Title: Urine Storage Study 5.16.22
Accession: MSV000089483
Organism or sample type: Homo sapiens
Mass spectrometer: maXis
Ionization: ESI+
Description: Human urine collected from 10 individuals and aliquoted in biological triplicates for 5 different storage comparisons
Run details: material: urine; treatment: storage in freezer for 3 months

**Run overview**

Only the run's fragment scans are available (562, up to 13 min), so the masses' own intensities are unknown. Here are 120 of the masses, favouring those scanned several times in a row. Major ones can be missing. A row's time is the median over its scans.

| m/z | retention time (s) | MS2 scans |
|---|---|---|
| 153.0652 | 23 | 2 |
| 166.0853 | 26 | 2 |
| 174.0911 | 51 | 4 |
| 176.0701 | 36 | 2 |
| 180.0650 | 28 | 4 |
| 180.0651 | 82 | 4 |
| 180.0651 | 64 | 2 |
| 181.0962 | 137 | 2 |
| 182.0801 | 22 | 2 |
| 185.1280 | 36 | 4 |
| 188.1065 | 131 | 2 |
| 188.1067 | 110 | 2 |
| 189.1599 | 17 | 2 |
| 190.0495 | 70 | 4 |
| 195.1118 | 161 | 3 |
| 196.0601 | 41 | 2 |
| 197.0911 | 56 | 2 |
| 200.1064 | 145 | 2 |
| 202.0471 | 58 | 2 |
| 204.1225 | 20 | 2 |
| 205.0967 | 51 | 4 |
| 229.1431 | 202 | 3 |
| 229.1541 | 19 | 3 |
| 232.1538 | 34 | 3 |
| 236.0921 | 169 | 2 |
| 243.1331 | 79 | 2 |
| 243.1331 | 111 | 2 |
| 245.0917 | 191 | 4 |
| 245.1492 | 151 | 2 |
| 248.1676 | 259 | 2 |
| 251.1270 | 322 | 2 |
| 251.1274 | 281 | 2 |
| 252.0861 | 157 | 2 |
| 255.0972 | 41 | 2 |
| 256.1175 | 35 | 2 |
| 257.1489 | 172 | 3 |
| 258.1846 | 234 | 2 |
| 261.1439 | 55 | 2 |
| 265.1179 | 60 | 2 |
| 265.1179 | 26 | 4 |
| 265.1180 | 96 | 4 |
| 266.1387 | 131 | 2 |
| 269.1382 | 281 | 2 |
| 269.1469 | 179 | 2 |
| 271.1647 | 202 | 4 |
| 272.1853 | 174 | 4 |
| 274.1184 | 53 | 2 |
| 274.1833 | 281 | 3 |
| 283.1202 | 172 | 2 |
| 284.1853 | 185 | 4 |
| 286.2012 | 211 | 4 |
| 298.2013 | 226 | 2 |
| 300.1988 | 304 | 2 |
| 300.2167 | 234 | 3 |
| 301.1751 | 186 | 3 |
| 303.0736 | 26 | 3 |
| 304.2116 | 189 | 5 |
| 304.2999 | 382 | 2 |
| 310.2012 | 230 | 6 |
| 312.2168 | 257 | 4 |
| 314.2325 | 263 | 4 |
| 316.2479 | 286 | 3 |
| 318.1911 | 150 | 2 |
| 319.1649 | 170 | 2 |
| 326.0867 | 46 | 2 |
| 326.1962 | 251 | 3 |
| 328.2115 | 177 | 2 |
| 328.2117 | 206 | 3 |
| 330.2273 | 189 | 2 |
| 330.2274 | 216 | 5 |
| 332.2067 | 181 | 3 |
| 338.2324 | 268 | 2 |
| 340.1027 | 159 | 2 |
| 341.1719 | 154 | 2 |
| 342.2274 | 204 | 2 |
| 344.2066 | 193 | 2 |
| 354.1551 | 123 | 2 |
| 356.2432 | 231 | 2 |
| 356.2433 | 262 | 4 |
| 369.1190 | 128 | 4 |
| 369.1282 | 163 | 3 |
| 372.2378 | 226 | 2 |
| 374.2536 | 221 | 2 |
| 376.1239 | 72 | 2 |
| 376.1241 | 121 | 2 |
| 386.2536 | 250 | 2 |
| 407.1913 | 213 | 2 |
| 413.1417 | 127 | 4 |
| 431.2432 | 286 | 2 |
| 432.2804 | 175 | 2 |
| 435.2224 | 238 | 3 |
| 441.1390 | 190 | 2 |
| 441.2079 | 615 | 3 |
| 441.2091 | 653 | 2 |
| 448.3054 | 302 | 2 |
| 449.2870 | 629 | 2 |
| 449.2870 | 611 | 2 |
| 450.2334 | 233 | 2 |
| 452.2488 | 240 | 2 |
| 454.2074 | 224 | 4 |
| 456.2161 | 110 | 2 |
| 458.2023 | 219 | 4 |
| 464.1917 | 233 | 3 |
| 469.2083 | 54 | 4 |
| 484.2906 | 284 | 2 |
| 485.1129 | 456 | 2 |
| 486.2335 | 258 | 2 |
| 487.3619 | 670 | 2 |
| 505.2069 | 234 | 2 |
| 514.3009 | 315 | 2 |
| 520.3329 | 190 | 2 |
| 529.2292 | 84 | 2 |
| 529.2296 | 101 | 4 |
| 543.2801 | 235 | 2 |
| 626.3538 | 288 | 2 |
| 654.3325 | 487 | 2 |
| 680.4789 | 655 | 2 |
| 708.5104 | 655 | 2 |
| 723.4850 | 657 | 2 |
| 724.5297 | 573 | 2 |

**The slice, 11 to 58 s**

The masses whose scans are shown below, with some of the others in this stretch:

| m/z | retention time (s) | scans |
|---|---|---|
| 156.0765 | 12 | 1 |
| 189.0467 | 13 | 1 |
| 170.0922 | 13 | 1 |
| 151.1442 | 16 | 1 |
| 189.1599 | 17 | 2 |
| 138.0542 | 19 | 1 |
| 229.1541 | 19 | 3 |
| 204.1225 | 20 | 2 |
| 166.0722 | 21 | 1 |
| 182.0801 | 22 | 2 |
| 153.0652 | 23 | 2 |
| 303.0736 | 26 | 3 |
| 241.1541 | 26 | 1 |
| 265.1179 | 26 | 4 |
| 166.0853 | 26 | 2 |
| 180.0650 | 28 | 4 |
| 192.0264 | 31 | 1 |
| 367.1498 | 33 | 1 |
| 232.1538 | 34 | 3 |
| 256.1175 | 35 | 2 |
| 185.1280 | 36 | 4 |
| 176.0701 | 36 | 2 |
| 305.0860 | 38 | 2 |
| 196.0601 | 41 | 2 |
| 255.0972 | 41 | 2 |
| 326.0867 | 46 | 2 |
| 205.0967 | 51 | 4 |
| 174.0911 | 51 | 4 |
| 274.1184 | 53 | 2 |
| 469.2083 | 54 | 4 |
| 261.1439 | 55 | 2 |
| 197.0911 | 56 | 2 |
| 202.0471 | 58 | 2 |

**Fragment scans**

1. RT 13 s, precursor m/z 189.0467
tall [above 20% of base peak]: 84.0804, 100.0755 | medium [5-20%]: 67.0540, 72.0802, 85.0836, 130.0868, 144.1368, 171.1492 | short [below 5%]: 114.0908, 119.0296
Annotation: Unassigned.

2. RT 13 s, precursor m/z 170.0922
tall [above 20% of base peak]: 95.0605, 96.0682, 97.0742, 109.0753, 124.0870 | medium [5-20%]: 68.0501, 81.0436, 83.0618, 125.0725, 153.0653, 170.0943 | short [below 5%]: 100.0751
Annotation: Tentatively 3-methylhistidine, Cn1cncc1CC(N)C(=O)O (C7H11N3O2, [M+H]+). Class: Carboxylic acids and derivatives.
Annotated peaks: 68.0501: C4H6N+ | 81.0436: C4H5N2+ (loss of C3H7NO2) | 95.0605: C5H7N2+ (loss of C2H5NO2) | 100.0751: C5H10NO+ (loss of C2H2N2O) | 109.0753: C6H9N2+ (loss of CH3NO2) | 124.0870: C6H10N3+ (loss of CH2O2) | 153.0653: C7H9N2O2+ (loss of NH3)
Possible structures for C7H11N3O2 [M+H]+ (probability): 3-methylhistidine, Cn1cncc1CC(N)C(=O)O, p=58% | 1-Methyl-L-histidine, Cn1cnc(CC(N)C(=O)O)c1, p=19% | something else, p=23%

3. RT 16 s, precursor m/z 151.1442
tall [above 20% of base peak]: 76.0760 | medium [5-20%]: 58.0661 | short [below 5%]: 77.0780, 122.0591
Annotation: Tentative composition C6H19N2O2+. This spectrum alone may not be enough to confirm it.
Annotated peaks: 76.0760: C3H10NO+ (loss of C3H9NO)

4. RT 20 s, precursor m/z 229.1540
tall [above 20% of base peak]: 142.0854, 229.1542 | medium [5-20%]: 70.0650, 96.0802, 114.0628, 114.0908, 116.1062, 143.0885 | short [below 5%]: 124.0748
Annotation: Tentatively Tmap, CC(C(=O)N1CCCC1C(=O)[O-])[N+](C)(C)C (C11H21N2O3, [M]+).
Annotated peaks: 70.0650: C4H8N+ | 96.0802: C6H10N+ | 114.0908: C6H12NO+ | 116.1062: C6H14NO+ | 124.0748: C7H10NO+ | 142.0854: C7H12NO2+ (loss of C4H9NO) | 229.1542: C11H21N2O3+ precursor
Possible structures (probability): Tmap, CC(C(=O)N1CCCC1C(=O)[O-])[N+](C)(C)C as [M]+, p=65% | C[N+](C)(C)CCC(=O)N1CCCC1C(=O)O as [M]+ (in silico), p=3% | something else, p=32%

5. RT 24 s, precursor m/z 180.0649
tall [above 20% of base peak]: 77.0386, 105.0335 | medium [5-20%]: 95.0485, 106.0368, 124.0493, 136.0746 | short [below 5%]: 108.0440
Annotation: Likely Hippuric acid, O=C(O)CNC(=O)c1ccccc1 (C9H9NO3, [M+H]+). Class: Benzene and substituted derivatives.
Annotated peaks: 77.0386: C6H5+ phenyl | 95.0485: C6H7O+ (loss of C3H3NO2) | 105.0335: C7H5O+ benzoyl | 108.0440: C6H6NO+ (loss of C3H4O2) | 136.0746: C8H10NO+ (loss of CO2)
Possible structures for C9H9NO3 [M+H]+ (probability): Hippuric acid, O=C(O)CNC(=O)c1ccccc1, p=77% | something else, p=23%

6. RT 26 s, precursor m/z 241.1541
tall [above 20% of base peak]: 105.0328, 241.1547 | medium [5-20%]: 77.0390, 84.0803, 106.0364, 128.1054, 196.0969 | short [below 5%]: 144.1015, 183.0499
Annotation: Tentative composition C12H21N2O3+. Class: Benzene and substituted derivatives.
Annotated peaks: 77.0390: C6H5+ | 84.0803: C5H10N+ | 105.0328: C7H5O+ | 144.1015: C7H14NO2+ (loss of C5H7NO) | 196.0969: C10H14NO3+ (loss of C2H7N) | 241.1547: C12H21N2O3+ precursor

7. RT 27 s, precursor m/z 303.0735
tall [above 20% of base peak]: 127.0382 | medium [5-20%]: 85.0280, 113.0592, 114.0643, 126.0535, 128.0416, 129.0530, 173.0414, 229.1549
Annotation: Likely Phenylacetylglutamine, NC(=O)CCC(NC(=O)Cc1ccccc1)C(=O)O (C13H16N2O4, [M+K]+). Class: Carboxylic acids and derivatives. This ion alone may not settle the call.
Annotated peaks: 85.0280: C4H5O2+ | 113.0592: C6H9O2+ | 127.0382: C6H7O3+

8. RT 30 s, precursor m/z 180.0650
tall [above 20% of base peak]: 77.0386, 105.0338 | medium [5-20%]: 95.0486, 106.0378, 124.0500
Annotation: The ion is C9H10NO3+. Class: Benzene and substituted derivatives.
Annotated peaks: 77.0386: C6H5+ | 95.0486: C6H7O+ (loss of C3H3NO2) | 105.0338: C7H5O+ (loss of C2H5NO2)

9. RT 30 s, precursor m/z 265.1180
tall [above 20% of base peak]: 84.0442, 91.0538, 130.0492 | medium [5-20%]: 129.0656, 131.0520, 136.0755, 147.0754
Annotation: Appears at about the same time as scan 7, and together they fit one molecule, C13H16N2O4, as [M+K]+ there and [M+H]+ here. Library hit: Phenylacetylglutamine; C13H16N2O4; [M+H]+; NC(=O)CCC(NC(=O)Cc1ccccc1)C(=O)O. Class: Organic acids and derivatives > Carboxylic acids and derivatives.
Annotated peaks: 84.0442: C4H6NO+ | 91.0538: C7H7+ benzyl/tropylium | 129.0656: C5H9N2O2+ | 130.0492: C5H8NO3+ (*C(CCC(N)=O)C(=O)O) | 136.0755: C8H10NO+ (*NC(=O)Cc1ccccc1) | 147.0754: C5H11N2O3+ (*NC(CCC(N)=O)C(=O)O)

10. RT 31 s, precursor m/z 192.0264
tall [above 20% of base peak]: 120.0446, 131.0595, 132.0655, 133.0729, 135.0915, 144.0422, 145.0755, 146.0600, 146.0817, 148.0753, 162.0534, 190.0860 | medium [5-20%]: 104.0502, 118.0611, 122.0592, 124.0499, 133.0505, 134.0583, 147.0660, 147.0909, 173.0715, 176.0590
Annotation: Unassigned.

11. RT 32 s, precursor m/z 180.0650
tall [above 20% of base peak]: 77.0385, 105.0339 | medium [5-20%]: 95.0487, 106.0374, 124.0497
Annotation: The ion is C9H10NO3+. Class: Benzene and substituted derivatives.
Annotated peaks: 77.0385: C6H5+ | 95.0487: C6H7O+ (loss of C3H3NO2) | 105.0339: C7H5O+ (loss of C2H5NO2)

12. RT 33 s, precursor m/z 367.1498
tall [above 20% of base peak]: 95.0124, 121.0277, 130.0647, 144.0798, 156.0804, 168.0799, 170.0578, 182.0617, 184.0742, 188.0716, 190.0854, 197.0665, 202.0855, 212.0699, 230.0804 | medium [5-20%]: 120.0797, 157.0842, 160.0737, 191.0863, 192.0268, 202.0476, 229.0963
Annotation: Low-mass fragments fit 156.0804 C11H10N+, 144.0798 C10H10N+, 130.0647 C9H8N+, 120.0797 C8H10N+, 95.0124 C5H3O2+. Often a marker: 130.0647 (indole methylene), 120.0797 (phenylalanine immonium); isomers are possible. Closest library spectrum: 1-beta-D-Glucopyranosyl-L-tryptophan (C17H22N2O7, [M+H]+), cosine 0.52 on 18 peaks; too weak to name it.

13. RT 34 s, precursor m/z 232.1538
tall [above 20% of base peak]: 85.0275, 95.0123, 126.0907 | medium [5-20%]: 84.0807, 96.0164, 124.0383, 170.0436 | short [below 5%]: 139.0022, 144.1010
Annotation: acylcarnitine; CAR 4:0; C11H21NO4; [M+H]+.
Annotated peaks: 84.0807: C5H10N+ | 85.0275: C4H5O2+ | 95.0123: C5H3O2+ | 124.0383: C6H6NO2+ | 126.0907: C7H12NO+ | 144.1010: C7H14NO2+ (loss of C4H8O2)

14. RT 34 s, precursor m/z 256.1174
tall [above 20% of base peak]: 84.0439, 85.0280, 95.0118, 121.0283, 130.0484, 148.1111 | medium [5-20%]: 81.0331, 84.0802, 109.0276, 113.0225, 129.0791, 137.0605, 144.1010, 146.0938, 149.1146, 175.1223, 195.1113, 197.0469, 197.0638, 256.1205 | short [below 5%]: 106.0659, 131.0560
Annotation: Tentatively 2-furoylcarnitine, C[N+](C)(C)CC(CC(=O)[O-])OC(=O)c1ccco1 (C12H17NO5, [M+H]+).
Annotated peaks: 81.0331: C5H5O+ | 84.0439: C4H6NO+ | 84.0802: C5H10N+ | 85.0280: C4H5O2+ | 95.0118: C5H3O2+ | 109.0276: C6H5O2+ | 113.0225: C5H5O3+ | 121.0283: C7H5O2+ | 130.0484: C5H8NO3+ | 144.1010: C7H14NO2+ | 148.1111: C10H14N+
Possible structures for C12H17NO5 [M+H]+ (probability): 2-furoylcarnitine, C[N+](C)(C)CC(CC(=O)[O-])OC(=O)c1ccco1, p=54% | something else, p=46%

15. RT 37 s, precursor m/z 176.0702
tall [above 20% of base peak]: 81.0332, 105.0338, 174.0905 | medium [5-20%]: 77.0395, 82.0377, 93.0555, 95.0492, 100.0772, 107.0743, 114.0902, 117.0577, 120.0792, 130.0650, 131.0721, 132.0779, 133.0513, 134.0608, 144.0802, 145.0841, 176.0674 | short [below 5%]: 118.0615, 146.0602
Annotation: Tentative composition C10H10NO2+.
Annotated peaks: 81.0332: C5H5O+ (loss of C5H5NO) | 95.0492: C6H7O+ (loss of C4H3NO) | 105.0338: C7H5O+ (loss of C3H5NO) | 130.0650: C9H8N+ (loss of CH2O2) | 146.0602: C9H8NO+ (loss of CH2O)

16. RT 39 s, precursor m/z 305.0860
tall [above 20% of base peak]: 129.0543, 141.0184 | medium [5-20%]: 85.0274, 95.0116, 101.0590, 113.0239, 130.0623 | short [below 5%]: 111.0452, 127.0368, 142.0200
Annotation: Ion C12H17O9+, likely [M+H]+ of C12H16O9; structure open.
Annotated peaks: 85.0274: C4H5O2+ | 95.0116: C5H3O2+ | 101.0590: C5H9O2+ | 113.0239: C5H5O3+ | 129.0543: C6H9O3+ | 141.0184: C6H5O4+
Possible structures for C12H16O9 [M+H]+ (probability): CC1=C(OC2OC(C(=O)O)C(O)C(O)C2O)C(=O)C(C)O1 (in silico), p=16% | something else, p=84%

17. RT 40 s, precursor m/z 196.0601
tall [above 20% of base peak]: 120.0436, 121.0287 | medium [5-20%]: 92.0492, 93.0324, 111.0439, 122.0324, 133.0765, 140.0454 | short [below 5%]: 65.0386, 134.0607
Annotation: Ion C9H10NO4+, likely [M+H]+ of C9H9NO4; structure open. Class: Benzene and substituted derivatives.
Annotated peaks: 65.0386: C5H5+ | 92.0492: C6H6N+ | 93.0324: C6H5O+ | 111.0439: C6H7O2+ (loss of C3H3NO2) | 120.0436: C7H6NO+ (loss of C2H4O3) | 121.0287: C7H5O2+ (loss of C2H5NO2)
Possible structures for C9H9NO4 [M+H]+ (probability): Salicyluric acid, O=C(O)CNC(=O)c1ccccc1O, p=9% | 4-Hydroxyhippuric acid, O=C(O)CNC(=O)c1ccc(O)cc1, p=5% | m-Hydroxyhippuric acid, O=C(O)CNC(=O)c1cccc(O)c1, p=4% | something else, p=82%

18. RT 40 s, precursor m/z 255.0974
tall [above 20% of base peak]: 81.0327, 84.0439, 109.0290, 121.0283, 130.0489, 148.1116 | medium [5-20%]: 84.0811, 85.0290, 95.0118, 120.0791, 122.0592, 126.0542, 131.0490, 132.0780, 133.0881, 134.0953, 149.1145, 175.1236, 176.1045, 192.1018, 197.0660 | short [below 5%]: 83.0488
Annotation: The ion is C11H15N2O5+. Class: Carboxylic acids and derivatives.
Annotated peaks: 81.0327: C5H5O+ | 83.0488: C5H7O+ | 84.0439: C4H6NO+ | 84.0811: C5H10N+ | 85.0290: C4H5O2+ | 95.0118: C5H3O2+ | 109.0290: C6H5O2+ | 121.0283: C7H5O2+ | 122.0592: C7H8NO+ | 126.0542: C6H8NO2+ | 130.0489: C5H8NO3+ | 131.0490: C9H7O+ | 134.0953: C9H12N+ | 148.1116: C10H14N+

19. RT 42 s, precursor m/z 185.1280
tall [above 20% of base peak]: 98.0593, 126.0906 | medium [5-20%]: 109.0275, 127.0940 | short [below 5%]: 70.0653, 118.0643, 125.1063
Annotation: Likely N-[3-(2-oxopyrrolidin-1-yl)propyl]acetamide, CC(=O)NCCCN1CCCC1=O (C9H16N2O2, [M+H]+). Class: Pyrrolidines.
Annotated peaks: 70.0653: C4H8N+ pyrrolinium (proline/pyrrolidine immonium) | 98.0593: C5H8NO+ (loss of C4H9NO) | 118.0643: C8H8N+ | 125.1063: C7H13N2+ (loss of C2H4O2) | 126.0906: C7H12NO+ (*CCCN1CCCC1=O)
Possible structures for C9H16N2O2 [M+H]+ (probability): N-[3-(2-oxopyrrolidin-1-yl)propyl]acetamide, CC(=O)NCCCN1CCCC1=O, p=78% | something else, p=22%

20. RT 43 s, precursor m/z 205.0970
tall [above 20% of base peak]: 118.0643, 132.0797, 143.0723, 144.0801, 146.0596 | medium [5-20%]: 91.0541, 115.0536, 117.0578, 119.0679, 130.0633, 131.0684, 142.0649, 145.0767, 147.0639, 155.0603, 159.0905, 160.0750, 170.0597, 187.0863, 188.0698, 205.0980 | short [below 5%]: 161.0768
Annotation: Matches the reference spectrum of Tryptophan. Formula C11H12N2O2, ion [M+H]+, structure NC(Cc1c[nH]c2ccccc12)C(=O)O. Belongs to Organoheterocyclic compounds / Indoles and derivatives.
Annotated peaks: 91.0541: C7H7+ | 115.0536: C9H7+ (loss of C2H6N2O2) | 117.0578: C8H7N+• | 118.0643: C8H8N+ (*c1c[nH]c2ccccc12) | 132.0797: C9H10N+ (*Cc1c[nH]c2ccccc12) | 142.0649: C10H8N+ (loss of CH5NO2) | 143.0723: C10H9N+• | 144.0801: C10H10N+ (loss of CH3NO2) | 146.0596: C9H8NO+ (loss of C2H5NO) | 159.0905: C10H11N2+ tryptophan immonium | 170.0597: C11H8NO+ (loss of H2O + NH3) | 188.0698: C11H10NO2+ (loss of NH3) | 205.0980: C11H13N2O2+ precursor

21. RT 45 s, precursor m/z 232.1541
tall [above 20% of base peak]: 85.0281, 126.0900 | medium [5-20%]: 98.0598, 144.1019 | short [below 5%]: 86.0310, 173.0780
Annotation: [M+H]+ of C11H21NO4. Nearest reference: CAR 4:0; the fit is partial. Compound class: acylcarnitine.
Annotated peaks: 85.0281: C4H5O2+ | 144.1019: C7H14NO2+ (loss of C4H8O2)

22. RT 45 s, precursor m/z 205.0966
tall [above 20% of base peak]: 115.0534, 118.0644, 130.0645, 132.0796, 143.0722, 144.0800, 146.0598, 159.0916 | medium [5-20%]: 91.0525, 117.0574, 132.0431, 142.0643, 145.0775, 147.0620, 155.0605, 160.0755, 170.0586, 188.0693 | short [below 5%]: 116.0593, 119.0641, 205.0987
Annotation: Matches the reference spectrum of Tryptophan. Formula C11H12N2O2, ion [M+H]+, structure NC(Cc1c[nH]c2ccccc12)C(=O)O. (Organoheterocyclic compounds > Indoles and derivatives).
Annotated peaks: 115.0534: C9H7+ (loss of C2H6N2O2) | 117.0574: C8H7N+• | 118.0644: C8H8N+ (*c1c[nH]c2ccccc12) | 130.0645: C9H8N+ indolylmethyl (quinolinium) | 132.0796: C9H10N+ (*Cc1c[nH]c2ccccc12) | 142.0643: C10H8N+ (loss of CH5NO2) | 143.0722: C10H9N+• | 144.0800: C10H10N+ (loss of CH3NO2) | 146.0598: C9H8NO+ (loss of C2H5NO) | 159.0916: C10H11N2+ tryptophan immonium | 170.0586: C11H8NO+ (loss of H2O + NH3) | 188.0693: C11H10NO2+ (loss of NH3) | 205.0987: C11H13N2O2+ precursor

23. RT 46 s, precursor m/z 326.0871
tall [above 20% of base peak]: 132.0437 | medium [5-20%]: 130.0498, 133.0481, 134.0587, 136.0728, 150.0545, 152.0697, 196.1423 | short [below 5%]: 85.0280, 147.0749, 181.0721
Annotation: Ion C14H16NO8+, likely [M+H]+ of C14H15NO8; structure open.
Annotated peaks: 85.0280: C4H5O2+ | 130.0498: C5H8NO3+ | 132.0437: C8H6NO+ | 134.0587: C8H8NO+ | 150.0545: C8H8NO2+ | 152.0697: C8H10NO2+
Possible structures for C14H15NO8 [M+H]+ (probability): O=C1Nc2ccccc2C1OC1OC(C(=O)O)C(O)C(O)C1O (in silico), p=20% | Dihyroxy-1H-indole glucuronide I, O=C(O)C1OC(Oc2cc3[nH]ccc3cc2O)C(O)C(O)C1O, p=4% | something else, p=76%

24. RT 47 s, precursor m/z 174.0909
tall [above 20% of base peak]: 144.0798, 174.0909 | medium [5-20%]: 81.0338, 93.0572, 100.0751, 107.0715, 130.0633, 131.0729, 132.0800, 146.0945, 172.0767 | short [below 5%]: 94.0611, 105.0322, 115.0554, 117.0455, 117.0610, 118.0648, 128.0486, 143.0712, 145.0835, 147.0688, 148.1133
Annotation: The ion is C11H12NO+.
Annotated peaks: 81.0338: C5H5O+ (loss of C6H7N) | 93.0572: C6H7N+• | 105.0322: C7H5O+ (loss of C4H7N) | 118.0648: C8H8N+ (loss of C3H4O) | 128.0486: C9H6N+ (loss of C2H6O) | 131.0729: C9H9N+• | 132.0800: C9H10N+ (loss of C2H2O) | 144.0798: C10H10N+ (loss of CH2O) | 174.0909: C11H12NO+ precursor
Possible structures (probability): C[n+]1cccc(Cc2ccco2)c1 as [M]+ (in silico), p=6% | 5-(furan-2-ylmethyl)-2-methylpyridine, Cc1ccc(Cc2ccco2)cn1 as [M+H]+, p=4% | something else, p=90%

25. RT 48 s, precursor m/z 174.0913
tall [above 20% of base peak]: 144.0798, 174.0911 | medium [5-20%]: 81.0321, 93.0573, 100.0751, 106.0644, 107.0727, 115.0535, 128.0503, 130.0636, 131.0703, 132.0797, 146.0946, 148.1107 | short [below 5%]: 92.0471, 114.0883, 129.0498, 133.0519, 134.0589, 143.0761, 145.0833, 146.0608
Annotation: The ion is C11H12NO+. This scan alone may not settle the call.
Annotated peaks: 93.0573: C6H7N+• | 106.0644: C7H8N+ (loss of C4H4O) | 107.0727: C7H9N+• | 115.0535: C9H7+ (loss of C2H5NO) | 132.0797: C9H10N+ (loss of C2H2O) | 134.0589: C8H8NO+ (loss of C3H4) | 144.0798: C10H10N+ (loss of CH2O) | 174.0911: C11H12NO+ precursor

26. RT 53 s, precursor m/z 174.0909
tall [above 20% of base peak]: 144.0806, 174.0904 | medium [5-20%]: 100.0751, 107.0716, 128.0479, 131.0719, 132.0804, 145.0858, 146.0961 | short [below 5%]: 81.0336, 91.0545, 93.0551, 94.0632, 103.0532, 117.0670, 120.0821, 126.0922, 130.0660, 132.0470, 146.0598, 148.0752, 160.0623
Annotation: The ion is C11H12NO+.
Annotated peaks: 81.0336: C5H5O+ (loss of C6H7N) | 91.0545: C7H7+ (loss of C4H5NO) | 103.0532: C8H7+ (loss of C3H5NO) | 107.0716: C7H9N+• | 131.0719: C9H9N+• | 132.0804: C9H10N+ (loss of C2H2O) | 144.0806: C10H10N+ (loss of CH2O) | 146.0598: C9H8NO+ (loss of C2H4) | 146.0961: C10H12N+ (loss of CO) | 148.0752: C9H10NO+ (loss of C2H2) | 174.0904: C11H12NO+ precursor

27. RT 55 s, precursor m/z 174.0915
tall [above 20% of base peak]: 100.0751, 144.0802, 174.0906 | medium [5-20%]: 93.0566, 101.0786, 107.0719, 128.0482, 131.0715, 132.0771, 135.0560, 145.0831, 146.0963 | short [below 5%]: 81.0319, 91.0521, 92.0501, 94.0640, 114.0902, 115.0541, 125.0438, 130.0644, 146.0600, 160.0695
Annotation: The ion is C11H12NO+.
Annotated peaks: 92.0501: C6H6N+ (loss of C5H6O) | 93.0566: C6H7N+• | 94.0640: C6H8N+ (loss of C5H4O) | 107.0719: C7H9N+• | 115.0541: C9H7+ (loss of C2H5NO) | 128.0482: C9H6N+ (loss of C2H6O) | 130.0644: C9H8N+ (loss of C2H4O) | 131.0715: C9H9N+• | 144.0802: C10H10N+ (loss of CH2O) | 146.0600: C9H8NO+ (loss of C2H4) | 146.0963: C10H12N+ (loss of CO) | 174.0906: C11H12NO+ precursor

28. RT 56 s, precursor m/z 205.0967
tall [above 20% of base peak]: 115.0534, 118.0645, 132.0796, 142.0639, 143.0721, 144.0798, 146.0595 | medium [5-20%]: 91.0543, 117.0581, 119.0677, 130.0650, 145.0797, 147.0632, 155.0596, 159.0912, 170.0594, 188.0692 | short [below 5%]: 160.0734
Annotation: [M+H]+, C11H12N2O2, NC(Cc1c[nH]c2ccccc12)C(=O)O, Tryptophan [level 2]. Class: Organoheterocyclic compounds > Indoles and derivatives.
Annotated peaks: 91.0543: C7H7+ | 115.0534: C9H7+ (loss of C2H6N2O2) | 118.0645: C8H8N+ (*c1c[nH]c2ccccc12) | 130.0650: C9H8N+ indolylmethyl (quinolinium) | 132.0796: C9H10N+ (*Cc1c[nH]c2ccccc12) | 142.0639: C10H8N+ (loss of CH5NO2) | 143.0721: C10H9N+• | 144.0798: C10H10N+ (loss of CH3NO2) | 146.0595: C9H8NO+ (loss of C2H5NO) | 159.0912: C10H11N2+ tryptophan immonium | 170.0594: C11H8NO+ (loss of H2O + NH3) | 188.0692: C11H10NO2+ (loss of NH3)

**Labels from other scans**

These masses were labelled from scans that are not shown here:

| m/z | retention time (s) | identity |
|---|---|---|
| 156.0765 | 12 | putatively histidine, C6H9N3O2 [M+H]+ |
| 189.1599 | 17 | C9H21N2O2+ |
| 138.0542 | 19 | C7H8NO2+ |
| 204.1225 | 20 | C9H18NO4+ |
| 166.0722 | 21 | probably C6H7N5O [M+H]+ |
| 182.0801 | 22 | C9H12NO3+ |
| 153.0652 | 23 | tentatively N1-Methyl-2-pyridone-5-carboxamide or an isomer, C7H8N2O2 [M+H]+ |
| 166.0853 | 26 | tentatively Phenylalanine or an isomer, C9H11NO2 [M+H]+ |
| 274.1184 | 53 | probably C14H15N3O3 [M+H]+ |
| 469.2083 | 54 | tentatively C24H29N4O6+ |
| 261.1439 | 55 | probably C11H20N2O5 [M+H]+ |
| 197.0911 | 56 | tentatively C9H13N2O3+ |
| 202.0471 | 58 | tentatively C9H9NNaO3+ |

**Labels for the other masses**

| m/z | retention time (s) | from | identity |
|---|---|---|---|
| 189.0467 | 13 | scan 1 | unlabelled |
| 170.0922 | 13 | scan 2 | tentatively 3-methylhistidine, C7H11N3O2 [M+H]+ |
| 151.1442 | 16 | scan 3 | tentatively C6H19N2O2+ |
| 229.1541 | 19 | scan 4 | tentatively Tmap, C11H21N2O3 [M]+ |
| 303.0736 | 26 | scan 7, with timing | probably [M+K]+ of the molecule that gives 265.1179 (putatively Phenylacetylglutamine) |
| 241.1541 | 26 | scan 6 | tentatively C12H21N2O3+ |
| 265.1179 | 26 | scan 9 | putatively Phenylacetylglutamine, C13H16N2O4 [M+H]+ |
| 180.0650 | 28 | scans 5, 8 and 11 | likely Hippuric acid, C9H9NO3 [M+H]+ |
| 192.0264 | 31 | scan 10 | unlabelled |
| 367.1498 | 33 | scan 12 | unlabelled |
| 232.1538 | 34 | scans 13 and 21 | CAR 4:0, C11H21NO4 [M+H]+ |
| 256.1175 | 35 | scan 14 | tentatively 2-furoylcarnitine, C12H17NO5 [M+H]+ |
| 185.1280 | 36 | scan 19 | likely N-[3-(2-oxopyrrolidin-1-yl)propyl]acetamide, C9H16N2O2 [M+H]+ |
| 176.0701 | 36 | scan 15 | tentatively C10H10NO2+ |
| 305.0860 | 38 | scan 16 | probably C12H16O9 [M+H]+ |
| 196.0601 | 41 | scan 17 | probably C9H9NO4 [M+H]+ |
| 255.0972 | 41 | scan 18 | C11H15N2O5+ |
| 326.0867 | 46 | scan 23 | probably C14H15NO8 [M+H]+ |
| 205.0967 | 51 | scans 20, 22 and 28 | putatively Tryptophan, C11H12N2O2 [M+H]+ |
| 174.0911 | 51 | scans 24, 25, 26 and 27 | C11H12NO+ |

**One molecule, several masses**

- At 26 s, 2 masses probably come from one molecule, putatively Phenylacetylglutamine (C13H16N2O4): 265.1179 [M+H]+ and 303.0736 [M+K]+.